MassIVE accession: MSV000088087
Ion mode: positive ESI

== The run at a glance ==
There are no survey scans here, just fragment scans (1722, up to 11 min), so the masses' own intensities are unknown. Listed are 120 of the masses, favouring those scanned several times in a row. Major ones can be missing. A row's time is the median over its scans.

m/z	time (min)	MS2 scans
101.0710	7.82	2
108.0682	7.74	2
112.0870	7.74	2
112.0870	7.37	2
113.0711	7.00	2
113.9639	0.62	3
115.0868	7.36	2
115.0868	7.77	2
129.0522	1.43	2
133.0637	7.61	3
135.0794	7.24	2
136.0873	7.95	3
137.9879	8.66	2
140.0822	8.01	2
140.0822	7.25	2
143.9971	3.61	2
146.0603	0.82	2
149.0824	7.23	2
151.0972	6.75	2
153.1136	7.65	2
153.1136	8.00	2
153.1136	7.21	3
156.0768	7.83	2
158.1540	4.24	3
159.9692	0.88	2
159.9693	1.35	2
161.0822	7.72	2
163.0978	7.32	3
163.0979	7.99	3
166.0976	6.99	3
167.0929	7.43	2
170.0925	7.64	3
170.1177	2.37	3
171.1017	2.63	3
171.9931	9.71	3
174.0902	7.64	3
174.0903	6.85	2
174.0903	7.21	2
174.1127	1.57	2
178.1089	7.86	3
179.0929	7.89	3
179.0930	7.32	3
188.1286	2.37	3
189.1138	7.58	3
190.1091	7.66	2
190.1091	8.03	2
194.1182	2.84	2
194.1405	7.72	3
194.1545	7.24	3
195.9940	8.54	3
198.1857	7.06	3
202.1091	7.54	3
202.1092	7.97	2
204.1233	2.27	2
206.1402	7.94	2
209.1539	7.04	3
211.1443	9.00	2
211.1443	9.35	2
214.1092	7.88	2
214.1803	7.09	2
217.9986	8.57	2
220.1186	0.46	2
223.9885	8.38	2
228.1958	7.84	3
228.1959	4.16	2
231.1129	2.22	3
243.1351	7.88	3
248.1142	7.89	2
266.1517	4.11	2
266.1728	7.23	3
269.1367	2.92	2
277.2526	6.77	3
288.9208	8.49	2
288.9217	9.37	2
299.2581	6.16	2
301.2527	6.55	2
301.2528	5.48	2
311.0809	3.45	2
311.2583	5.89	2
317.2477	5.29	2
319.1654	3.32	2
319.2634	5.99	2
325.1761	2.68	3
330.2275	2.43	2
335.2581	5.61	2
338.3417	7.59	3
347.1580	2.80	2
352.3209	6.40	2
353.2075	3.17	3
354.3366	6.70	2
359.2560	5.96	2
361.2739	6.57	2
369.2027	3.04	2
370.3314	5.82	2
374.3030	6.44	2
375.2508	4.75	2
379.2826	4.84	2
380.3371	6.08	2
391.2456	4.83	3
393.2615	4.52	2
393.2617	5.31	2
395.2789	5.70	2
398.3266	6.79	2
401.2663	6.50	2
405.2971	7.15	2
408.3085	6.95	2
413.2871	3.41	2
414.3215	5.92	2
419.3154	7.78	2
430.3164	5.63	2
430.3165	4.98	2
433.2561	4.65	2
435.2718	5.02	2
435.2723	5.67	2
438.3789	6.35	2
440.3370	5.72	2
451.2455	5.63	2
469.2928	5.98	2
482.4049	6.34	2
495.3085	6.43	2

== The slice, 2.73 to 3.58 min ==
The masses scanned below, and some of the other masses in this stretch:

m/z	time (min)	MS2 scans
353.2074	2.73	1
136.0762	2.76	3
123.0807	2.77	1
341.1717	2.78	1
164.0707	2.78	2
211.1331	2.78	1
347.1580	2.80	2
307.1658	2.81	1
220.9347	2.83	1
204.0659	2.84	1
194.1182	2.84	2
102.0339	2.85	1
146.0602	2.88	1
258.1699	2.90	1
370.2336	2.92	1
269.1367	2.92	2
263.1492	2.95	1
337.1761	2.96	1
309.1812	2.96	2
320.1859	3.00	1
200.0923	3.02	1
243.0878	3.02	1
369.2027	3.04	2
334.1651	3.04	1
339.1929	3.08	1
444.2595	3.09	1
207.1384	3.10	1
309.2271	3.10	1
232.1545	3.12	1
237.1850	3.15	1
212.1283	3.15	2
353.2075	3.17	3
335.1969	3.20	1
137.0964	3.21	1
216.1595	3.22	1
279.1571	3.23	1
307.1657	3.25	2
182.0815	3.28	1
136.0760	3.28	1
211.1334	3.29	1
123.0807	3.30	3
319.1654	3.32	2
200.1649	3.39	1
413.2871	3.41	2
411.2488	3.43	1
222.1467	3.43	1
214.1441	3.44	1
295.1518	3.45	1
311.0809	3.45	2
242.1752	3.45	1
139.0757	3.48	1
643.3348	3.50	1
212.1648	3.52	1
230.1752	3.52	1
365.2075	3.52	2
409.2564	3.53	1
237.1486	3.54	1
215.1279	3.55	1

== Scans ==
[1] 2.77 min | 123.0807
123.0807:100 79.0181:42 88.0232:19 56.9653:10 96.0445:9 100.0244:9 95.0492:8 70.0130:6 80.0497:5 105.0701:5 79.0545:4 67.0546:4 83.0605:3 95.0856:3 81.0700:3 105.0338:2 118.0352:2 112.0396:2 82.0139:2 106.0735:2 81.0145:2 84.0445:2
Likely formula C8H10O ([M+H]+, ion C8H11O+).
Peak formulas, by exact mass:
- 123.0807 C8H11O+ (precursor)
- 105.0701 C8H9+ (loss of H2O)
- 95.0856 C7H11+ (loss of CO)
- 95.0492 C6H7O+ (loss of C2H4)
- 81.0700 C6H9+ (loss of C2H2O)
- 79.0545 C6H7+ (loss of C2H4O)
- 79.0181 C5H3O+ (loss of C3H8)
- 67.0546 C5H7+ (loss of C3H4O)

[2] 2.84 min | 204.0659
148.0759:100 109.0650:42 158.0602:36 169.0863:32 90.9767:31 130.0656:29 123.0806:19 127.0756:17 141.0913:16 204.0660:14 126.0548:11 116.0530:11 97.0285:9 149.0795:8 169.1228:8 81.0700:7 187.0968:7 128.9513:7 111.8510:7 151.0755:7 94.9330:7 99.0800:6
Ion formula C11H10NO3+; adduct and structure open.

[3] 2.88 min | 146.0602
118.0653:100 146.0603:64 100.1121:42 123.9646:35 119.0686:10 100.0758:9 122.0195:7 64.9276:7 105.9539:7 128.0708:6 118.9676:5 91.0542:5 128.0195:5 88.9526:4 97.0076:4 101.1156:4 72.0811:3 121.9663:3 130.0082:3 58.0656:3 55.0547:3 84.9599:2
Ion formula C9H8NO+; adduct and structure open. Class: Indoles and derivatives.
Peak formulas, by exact mass:
- 146.0603 C9H8NO+ (precursor)
- 118.0653 C8H8N+ (loss of CO)
- 91.0542 C7H7+ (loss of C2HNO)

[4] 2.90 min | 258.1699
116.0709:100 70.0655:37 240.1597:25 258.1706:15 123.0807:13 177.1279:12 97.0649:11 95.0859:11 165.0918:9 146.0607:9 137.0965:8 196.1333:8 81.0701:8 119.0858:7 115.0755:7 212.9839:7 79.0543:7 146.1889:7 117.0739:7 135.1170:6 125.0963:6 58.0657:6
Likely formula C13H23NO4 ([M+H]+, ion C13H24NO4+).
Peak formulas, by exact mass:
- 258.1706 C13H24NO4+ (precursor)
- 240.1597 C13H22NO3+ (loss of H2O)
- 196.1333 C11H18NO2+ (loss of C2H6O2)
- 177.1279 C12H17O+
- 165.0918 C10H13O2+
- 137.0965 C9H13O+
- 135.1170 C10H15+
- 125.0963 C8H13O+
- 123.0807 C8H11O+
- 119.0858 C9H11+
- 116.0709 C5H10NO2+
- 115.0755 C6H11O2+
- 97.0649 C6H9O+
- 95.0859 C7H11+
- 81.0701 C6H9+
- 79.0543 C6H7+
- 70.0655 C4H8N+
- 58.0657 C3H8N+

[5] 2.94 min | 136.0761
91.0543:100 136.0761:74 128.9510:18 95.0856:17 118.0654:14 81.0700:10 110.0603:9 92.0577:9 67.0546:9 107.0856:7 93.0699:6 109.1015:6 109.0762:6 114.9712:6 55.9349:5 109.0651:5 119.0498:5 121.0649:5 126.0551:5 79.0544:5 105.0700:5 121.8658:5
Ion formula C8H10NO+; adduct and structure open.
Peak formulas, by exact mass:
- 136.0761 C8H10NO+ (precursor)
- 119.0498 C8H7O+ (loss of NH3)
- 118.0654 C8H8N+ (loss of H2O)
- 110.0603 C6H8NO+ (loss of C2H2)
- 109.0651 C7H9O+ (loss of HCN)
- 93.0699 C7H9+ (loss of HNCO)
- 91.0543 C7H7+ (loss of CH3NO)
- 81.0700 C6H9+ (loss of C2HNO)
- 79.0544 C6H7+ (loss of C2H3NO)
- 67.0546 C5H7+ (loss of C3H3NO)

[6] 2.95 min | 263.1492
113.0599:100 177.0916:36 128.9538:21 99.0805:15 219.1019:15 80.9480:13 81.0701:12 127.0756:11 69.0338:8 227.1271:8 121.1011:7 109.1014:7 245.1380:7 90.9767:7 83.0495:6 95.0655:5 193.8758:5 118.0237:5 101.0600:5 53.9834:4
Ion formula C12H23O6+; adduct and structure open.
Peak formulas, by exact mass:
- 245.1380 C12H21O5+ (loss of H2O)
- 177.0916 C11H13O2+
- 127.0756 C7H11O2+
- 121.1011 C9H13+
- 113.0599 C6H9O2+
- 109.1014 C8H13+
- 101.0600 C5H9O2+
- 99.0805 C6H11O+
- 83.0495 C5H7O+
- 81.0701 C6H9+
- 69.0338 C4H5O+
Chance of each structure for C12H22O6 [M+H]+:
- 1,2:5,6-Di-O-isopropylidene-glucitol, CC1(C)OCC(C(O)C(O)C2COC(C)(C)O2)O1: 0.16
- C=C(C)C(=O)OCCOCCOCCOCCO: 0.06
- none of these: 0.78

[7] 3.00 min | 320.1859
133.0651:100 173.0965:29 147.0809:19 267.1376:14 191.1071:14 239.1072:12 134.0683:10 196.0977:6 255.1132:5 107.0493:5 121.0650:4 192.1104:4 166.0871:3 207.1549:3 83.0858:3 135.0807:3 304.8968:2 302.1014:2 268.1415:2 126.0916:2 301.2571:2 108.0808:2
Likely formula C18H22O4 ([M+NH4]+, ion C18H26NO4+).
Peak formulas, by exact mass:
- 267.1376 C18H19O2+ (loss of 2 H2O + NH3)
- 239.1072 C16H15O2+
- 196.0977 C10H14NO3+
- 191.1071 C12H15O2+
- 173.0965 C12H13O+
- 147.0809 C10H11O+
- 133.0651 C9H9O+
- 107.0493 C7H7O+

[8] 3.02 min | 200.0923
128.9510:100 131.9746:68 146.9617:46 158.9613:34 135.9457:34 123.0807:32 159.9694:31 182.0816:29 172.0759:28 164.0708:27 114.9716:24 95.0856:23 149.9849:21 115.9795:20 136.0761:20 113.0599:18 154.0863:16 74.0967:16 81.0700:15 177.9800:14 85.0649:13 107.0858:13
Ion formula C9H14NO4+; adduct and structure open. Another ion of the same compound would help confirm this. Some main peaks are unassigned, so the spectrum may be mixed.

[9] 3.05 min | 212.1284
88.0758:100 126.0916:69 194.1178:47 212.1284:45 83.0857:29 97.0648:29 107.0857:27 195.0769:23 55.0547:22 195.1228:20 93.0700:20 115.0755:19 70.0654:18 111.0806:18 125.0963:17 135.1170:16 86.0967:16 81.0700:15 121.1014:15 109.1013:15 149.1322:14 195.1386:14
Ion formula C11H18NO3+; adduct and structure open.
Peak formulas, by exact mass:
- 212.1284 C11H18NO3+ (precursor)
- 194.1178 C11H16NO2+ (loss of H2O)
- 135.1170 C10H15+ (loss of CH3NO3)
- 126.0916 C7H12NO+ (loss of C4H6O2)
- 125.0963 C8H13O+ (loss of C3H5NO2)
- 121.1014 C9H13+ (loss of C2H5NO3)
- 115.0755 C6H11O2+ (loss of C5H7NO)
- 111.0806 C7H11O+
- 109.1013 C8H13+
- 107.0857 C8H11+
- 97.0648 C6H9O+
- 93.0700 C7H9+
- 88.0758 C4H10NO+
- 86.0967 C5H12N+
- 83.0857 C6H11+
- 81.0700 C6H9+
- 70.0654 C4H8N+
- 55.0547 C4H7+

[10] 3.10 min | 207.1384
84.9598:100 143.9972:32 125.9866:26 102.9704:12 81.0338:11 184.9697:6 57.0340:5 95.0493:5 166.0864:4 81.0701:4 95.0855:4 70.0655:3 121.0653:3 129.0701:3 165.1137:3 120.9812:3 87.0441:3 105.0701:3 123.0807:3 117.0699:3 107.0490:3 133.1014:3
Ion formula C13H19O2+; adduct and structure open. Another ion of the same compound would help confirm this. Some main peaks are unassigned, so the spectrum may be mixed.

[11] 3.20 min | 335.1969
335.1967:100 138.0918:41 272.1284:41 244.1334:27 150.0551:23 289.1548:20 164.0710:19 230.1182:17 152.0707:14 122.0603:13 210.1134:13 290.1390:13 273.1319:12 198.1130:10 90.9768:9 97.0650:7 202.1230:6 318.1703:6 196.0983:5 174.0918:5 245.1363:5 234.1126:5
Likely formula C18H26N2O4 ([M+H]+, ion C18H27N2O4+).
Peak formulas, by exact mass:
- 335.1967 C18H27N2O4+ (precursor)
- 318.1703 C18H24NO4+ (loss of NH3)
- 290.1390 C16H20NO4+ (loss of C2H7N)
- 289.1548 C16H21N2O3+ (loss of C2H6O)
- 272.1284 C16H18NO3+
- 244.1334 C15H18NO2+ (loss of C3H9NO2)
- 234.1126 C13H16NO3+
- 230.1182 C14H16NO2+
- 210.1134 C11H16NO3+
- 202.1230 C13H16NO+
- 198.1130 C10H16NO3+
- 174.0918 C11H12NO+
- 164.0710 C9H10NO2+
- 152.0707 C8H10NO2+
- 150.0551 C8H8NO2+
- 138.0918 C8H12NO+
- 122.0603 C7H8NO+
- 97.0650 C6H9O+

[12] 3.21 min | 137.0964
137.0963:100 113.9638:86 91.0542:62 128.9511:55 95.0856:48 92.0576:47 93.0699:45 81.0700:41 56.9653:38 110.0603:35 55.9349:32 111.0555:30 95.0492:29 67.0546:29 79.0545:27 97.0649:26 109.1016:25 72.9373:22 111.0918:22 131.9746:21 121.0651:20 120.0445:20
Ion formula C9H13O+; adduct and structure open.

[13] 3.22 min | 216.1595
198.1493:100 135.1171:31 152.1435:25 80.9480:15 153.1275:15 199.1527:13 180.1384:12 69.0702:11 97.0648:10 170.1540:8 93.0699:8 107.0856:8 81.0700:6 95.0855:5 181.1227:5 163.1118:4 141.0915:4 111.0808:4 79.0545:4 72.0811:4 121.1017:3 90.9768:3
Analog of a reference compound (CCCC(C)CC(CN)CC(=O)O); mass difference +27.9949, +CO. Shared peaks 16, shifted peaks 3. Likely C11H21NO3, observed as [M+H]+. Treat the relationship as a lead only.
Peak formulas, by exact mass:
- 198.1493 C11H20NO2+ (loss of H2O)
- 181.1227 C11H17O2+ (loss of H2O + NH3)
- 180.1384 C11H18NO+ (loss of 2 H2O)
- 170.1540 C10H20NO+ (loss of CH2O2)
- 163.1118 C11H15O+ (loss of 2 H2O + NH3)
- 153.1275 C10H17O+ (loss of CH5NO2)
- 152.1435 C10H18N+ (loss of CH2O2 + H2O)
- 135.1171 C10H15+
- 111.0808 C7H11O+
- 107.0856 C8H11+
- 97.0648 C6H9O+
- 95.0855 C7H11+
- 93.0699 C7H9+
- 81.0700 C6H9+
- 79.0545 C6H7+
- 69.0702 C5H9+

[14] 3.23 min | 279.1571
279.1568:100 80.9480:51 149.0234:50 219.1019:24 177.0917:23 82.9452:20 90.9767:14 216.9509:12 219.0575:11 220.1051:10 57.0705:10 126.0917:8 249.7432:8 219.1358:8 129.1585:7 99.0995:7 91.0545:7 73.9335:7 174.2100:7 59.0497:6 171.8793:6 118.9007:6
Best ion formula, uncertain: C14H24NaO4+. Another ion of the same compound would help confirm this.

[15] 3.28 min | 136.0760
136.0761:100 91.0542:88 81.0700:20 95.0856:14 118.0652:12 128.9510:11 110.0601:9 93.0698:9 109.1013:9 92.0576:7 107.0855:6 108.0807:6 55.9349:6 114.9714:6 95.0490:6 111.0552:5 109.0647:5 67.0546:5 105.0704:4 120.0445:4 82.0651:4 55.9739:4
Ion formula C8H10NO+; adduct and structure open.
Peak formulas, by exact mass:
- 136.0761 C8H10NO+ (precursor)
- 120.0445 C7H6NO+ (loss of CH4)
- 118.0652 C8H8N+ (loss of H2O)
- 110.0601 C6H8NO+ (loss of C2H2)
- 109.0647 C7H9O+ (loss of HCN)
- 108.0807 C7H10N+ (loss of CO)
- 95.0490 C6H7O+ (loss of C2H3N)
- 93.0698 C7H9+ (loss of HNCO)
- 91.0542 C7H7+ (loss of CH3NO)
- 82.0651 C5H8N+ (loss of C3H2O)
- 81.0700 C6H9+ (loss of C2HNO)
- 67.0546 C5H7+ (loss of C3H3NO)

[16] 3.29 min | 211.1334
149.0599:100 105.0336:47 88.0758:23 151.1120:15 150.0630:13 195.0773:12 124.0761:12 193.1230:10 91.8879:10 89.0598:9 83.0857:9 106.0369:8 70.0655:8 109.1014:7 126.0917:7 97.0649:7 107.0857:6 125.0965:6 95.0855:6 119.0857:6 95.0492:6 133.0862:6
Likely formula C12H18O3 ([M+H]+, ion C12H19O3+).
Peak formulas, by exact mass:
- 193.1230 C12H17O2+ (loss of H2O)
- 151.1120 C10H15O+ (loss of C2H4O2)
- 149.0599 C9H9O2+
- 125.0965 C8H13O+ (loss of C4H6O2)
- 119.0857 C9H11+ (loss of C3H8O3)
- 109.1014 C8H13+
- 107.0857 C8H11+
- 105.0336 C7H5O+
- 97.0649 C6H9O+
- 95.0855 C7H11+
- 95.0492 C6H7O+
- 83.0857 C6H11+

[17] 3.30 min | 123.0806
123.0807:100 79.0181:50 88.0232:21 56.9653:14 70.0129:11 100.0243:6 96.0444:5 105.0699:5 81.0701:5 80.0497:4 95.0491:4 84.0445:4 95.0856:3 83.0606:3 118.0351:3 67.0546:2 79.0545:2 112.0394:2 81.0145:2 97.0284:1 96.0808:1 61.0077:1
Likely formula C8H10O ([M+H]+, ion C8H11O+).
Peak formulas, by exact mass:
- 123.0807 C8H11O+ (precursor)
- 105.0699 C8H9+ (loss of H2O)
- 95.0856 C7H11+ (loss of CO)
- 95.0491 C6H7O+ (loss of C2H4)
- 81.0701 C6H9+ (loss of C2H2O)
- 79.0545 C6H7+ (loss of C2H4O)
- 79.0181 C5H3O+ (loss of C3H8)
- 67.0546 C5H7+ (loss of C3H4O)

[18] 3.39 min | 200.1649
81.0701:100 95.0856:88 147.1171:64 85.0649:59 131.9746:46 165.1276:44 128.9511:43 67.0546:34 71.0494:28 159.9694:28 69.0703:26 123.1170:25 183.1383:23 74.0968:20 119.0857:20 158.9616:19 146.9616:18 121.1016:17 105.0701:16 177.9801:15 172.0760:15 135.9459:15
Ion formula C11H22NO2+; adduct and structure open.
Peak formulas, by exact mass:
- 183.1383 C11H19O2+ (loss of NH3)
- 165.1276 C11H17O+ (loss of H2O + NH3)
- 147.1171 C11H15+ (loss of 2 H2O + NH3)
- 123.1170 C9H15+ (loss of C2H7NO2)
- 121.1016 C9H13+
- 119.0857 C9H11+
- 105.0701 C8H9+
- 95.0856 C7H11+
- 85.0649 C5H9O+
- 81.0701 C6H9+
- 71.0494 C4H7O+
- 69.0703 C5H9+
- 67.0546 C5H7+

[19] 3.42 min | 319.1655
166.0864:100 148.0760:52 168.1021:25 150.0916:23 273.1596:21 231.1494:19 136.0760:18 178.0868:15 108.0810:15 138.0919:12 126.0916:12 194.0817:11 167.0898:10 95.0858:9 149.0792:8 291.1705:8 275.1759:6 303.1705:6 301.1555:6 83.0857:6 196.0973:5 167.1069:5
Likely formula C17H22N2O4 ([M+H]+, ion C17H23N2O4+).
Peak formulas, by exact mass:
- 301.1555 C17H21N2O3+ (loss of H2O)
- 291.1705 C16H23N2O3+ (loss of CO)
- 275.1759 C16H23N2O2+ (loss of CO2)
- 273.1596 C16H21N2O2+ (loss of CH2O2)
- 231.1494 C14H19N2O+ (loss of C3H4O3)
- 196.0973 C10H14NO3+
- 194.0817 C10H12NO3+
- 178.0868 C10H12NO2+
- 168.1021 C9H14NO2+
- 167.1069 C10H15O2+
- 166.0864 C9H12NO2+
- 150.0916 C9H12NO+
- 148.0760 C9H10NO+
- 138.0919 C8H12NO+
- 136.0760 C8H10NO+
- 126.0916 C7H12NO+
- 108.0810 C7H10N+
- 95.0858 C7H11+
- 83.0857 C6H11+

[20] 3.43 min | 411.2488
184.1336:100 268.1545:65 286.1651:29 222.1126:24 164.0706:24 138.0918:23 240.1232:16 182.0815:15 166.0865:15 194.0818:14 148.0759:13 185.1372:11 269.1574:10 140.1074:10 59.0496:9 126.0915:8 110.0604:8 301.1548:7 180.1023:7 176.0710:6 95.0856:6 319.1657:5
Best ion formula, uncertain: C21H35N2O6+.
Peak formulas, by exact mass:
- 286.1651 C14H24NO5+
- 268.1545 C14H22NO4+
- 240.1232 C12H18NO4+
- 222.1126 C12H16NO3+
- 194.0818 C10H12NO3+
- 184.1336 C10H18NO2+
- 182.0815 C9H12NO3+
- 180.1023 C10H14NO2+
- 176.0710 C10H10NO2+
- 166.0865 C9H12NO2+
- 164.0706 C9H10NO2+
- 148.0759 C9H10NO+
- 140.1074 C8H14NO+
- 138.0918 C8H12NO+
- 126.0915 C7H12NO+
- 110.0604 C6H8NO+
- 95.0856 C7H11+
- 59.0496 C3H7O+

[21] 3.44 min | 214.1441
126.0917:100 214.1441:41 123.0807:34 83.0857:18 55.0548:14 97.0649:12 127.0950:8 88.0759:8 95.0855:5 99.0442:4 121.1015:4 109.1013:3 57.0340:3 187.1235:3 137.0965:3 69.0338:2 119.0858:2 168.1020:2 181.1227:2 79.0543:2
Ion formula C11H20NO3+; adduct and structure open.
Peak formulas, by exact mass:
- 214.1441 C11H20NO3+ (precursor)
- 126.0917 C7H12NO+ (loss of C4H8O2)
- 123.0807 C8H11O+ (loss of C3H9NO2)
- 99.0442 C5H7O2+
- 97.0649 C6H9O+
- 95.0855 C7H11+
- 88.0759 C4H10NO+
- 83.0857 C6H11+
- 55.0548 C4H7+

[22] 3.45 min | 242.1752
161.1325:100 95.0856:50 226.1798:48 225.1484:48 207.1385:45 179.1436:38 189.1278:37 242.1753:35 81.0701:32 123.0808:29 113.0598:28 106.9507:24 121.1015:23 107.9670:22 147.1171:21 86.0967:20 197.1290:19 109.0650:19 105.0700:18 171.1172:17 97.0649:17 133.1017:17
Ion formula C13H24NO3+; adduct and structure open.
Peak formulas, by exact mass:
- 242.1753 C13H24NO3+ (precursor)
- 225.1484 C13H21O3+ (loss of NH3)
- 207.1385 C13H19O2+ (loss of H2O + NH3)
- 189.1278 C13H17O+ (loss of 2 H2O + NH3)
- 179.1436 C12H19O+ (loss of CH5NO2)
- 171.1172 C13H15+
- 161.1325 C12H17+
- 147.1171 C11H15+
- 133.1017 C10H13+
- 123.0808 C8H11O+
- 121.1015 C9H13+
- 113.0598 C6H9O2+
- 109.0650 C7H9O+
- 105.0700 C8H9+
- 97.0649 C6H9O+
- 95.0856 C7H11+
- 81.0701 C6H9+

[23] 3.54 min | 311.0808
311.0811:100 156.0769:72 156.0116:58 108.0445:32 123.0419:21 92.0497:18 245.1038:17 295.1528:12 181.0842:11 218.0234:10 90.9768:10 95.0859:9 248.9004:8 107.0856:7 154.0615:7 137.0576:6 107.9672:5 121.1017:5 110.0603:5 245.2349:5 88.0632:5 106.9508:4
Formula C12H14N4O4S, ion [M+H]+. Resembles Sulfadimethoxine (n1c(OC)cc(NS(=O)(=O)c2ccc(N)cc2)nc1OC) but not peak for peak; possibly an isomer. Ambiguous: Sulfadoxine (COc1ncnc(NS(=O)(=O)c2ccc(N)cc2)c1OC) fits too.
Peak formulas, by exact mass:
- 311.0811 C12H15N4O4S+ (precursor)
- 245.1038 C12H13N4O2+ (loss of H2O2S)
- 218.0234 C6H8N3O4S+ (loss of C6H7N)
- 156.0769 C6H10N3O2+
- 156.0116 C6H6NO2S+
- 154.0615 C6H8N3O2+
- 110.0603 C6H8NO+
- 108.0445 C6H6NO+
- 92.0497 C6H6N+

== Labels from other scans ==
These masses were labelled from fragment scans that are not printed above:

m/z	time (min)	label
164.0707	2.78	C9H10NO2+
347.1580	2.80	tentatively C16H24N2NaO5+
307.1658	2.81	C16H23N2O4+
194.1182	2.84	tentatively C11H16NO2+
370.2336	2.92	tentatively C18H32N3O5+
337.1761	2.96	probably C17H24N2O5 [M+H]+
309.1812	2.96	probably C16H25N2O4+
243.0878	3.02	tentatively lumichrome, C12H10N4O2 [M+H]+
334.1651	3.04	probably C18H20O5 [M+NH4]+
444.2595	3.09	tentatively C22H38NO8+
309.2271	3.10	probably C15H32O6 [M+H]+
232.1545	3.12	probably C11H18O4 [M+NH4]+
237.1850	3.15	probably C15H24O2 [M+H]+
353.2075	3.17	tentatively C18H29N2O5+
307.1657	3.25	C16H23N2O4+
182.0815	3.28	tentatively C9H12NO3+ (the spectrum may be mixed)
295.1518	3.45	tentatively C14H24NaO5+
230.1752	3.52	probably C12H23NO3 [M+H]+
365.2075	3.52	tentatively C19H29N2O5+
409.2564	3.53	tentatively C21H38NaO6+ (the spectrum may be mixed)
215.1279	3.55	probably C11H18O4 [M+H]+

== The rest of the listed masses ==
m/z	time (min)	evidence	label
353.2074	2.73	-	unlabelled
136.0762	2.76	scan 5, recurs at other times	C8H10NO+ (perhaps background, or a peak's tail)
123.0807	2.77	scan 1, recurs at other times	probably C8H10O [M+H]+ (perhaps background, or a peak's tail)
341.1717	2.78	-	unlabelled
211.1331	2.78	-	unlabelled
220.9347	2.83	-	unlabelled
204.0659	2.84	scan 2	probably C11H10NO3+
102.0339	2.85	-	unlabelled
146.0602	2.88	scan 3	C9H8NO+
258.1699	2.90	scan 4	probably C13H23NO4 [M+H]+
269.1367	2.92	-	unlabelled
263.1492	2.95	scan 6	C12H23O6+
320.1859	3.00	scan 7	probably C18H22O4 [M+NH4]+
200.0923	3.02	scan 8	probably C9H14NO4+ (the spectrum may be mixed)
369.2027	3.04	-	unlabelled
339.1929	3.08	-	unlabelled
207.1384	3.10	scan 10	probably C13H19O2+ (the spectrum may be mixed)
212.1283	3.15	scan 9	C11H18NO3+
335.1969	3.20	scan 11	probably C18H26N2O4 [M+H]+
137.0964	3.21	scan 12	probably C9H13O+
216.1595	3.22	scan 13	probably C11H21NO3 [M+H]+
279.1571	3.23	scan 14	tentatively C14H24NaO4+
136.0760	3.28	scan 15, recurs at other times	C8H10NO+ (perhaps background, or a peak's tail)
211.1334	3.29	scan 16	probably C12H18O3 [M+H]+
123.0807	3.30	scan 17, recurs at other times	probably C8H10O [M+H]+ (perhaps background, or a peak's tail)
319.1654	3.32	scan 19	probably C17H22N2O4 [M+H]+
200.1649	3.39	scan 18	C11H22NO2+
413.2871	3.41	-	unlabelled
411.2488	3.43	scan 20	tentatively C21H35N2O6+
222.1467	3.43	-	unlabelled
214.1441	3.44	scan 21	C11H20NO3+
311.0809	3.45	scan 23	tentatively Sulfadimethoxine or an isomer, C12H14N4O4S [M+H]+, often an added standard
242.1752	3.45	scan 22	C13H24NO3+
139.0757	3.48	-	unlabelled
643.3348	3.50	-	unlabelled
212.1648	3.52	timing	probably [M+H-H2O]+ of the molecule that gives 230.1752 (C12H23NO3)
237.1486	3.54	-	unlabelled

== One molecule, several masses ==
- At 3.52 min, 2 masses probably come from one molecule, C12H23NO3: 230.1752 [M+H]+ and 212.1648 [M+H-H2O]+.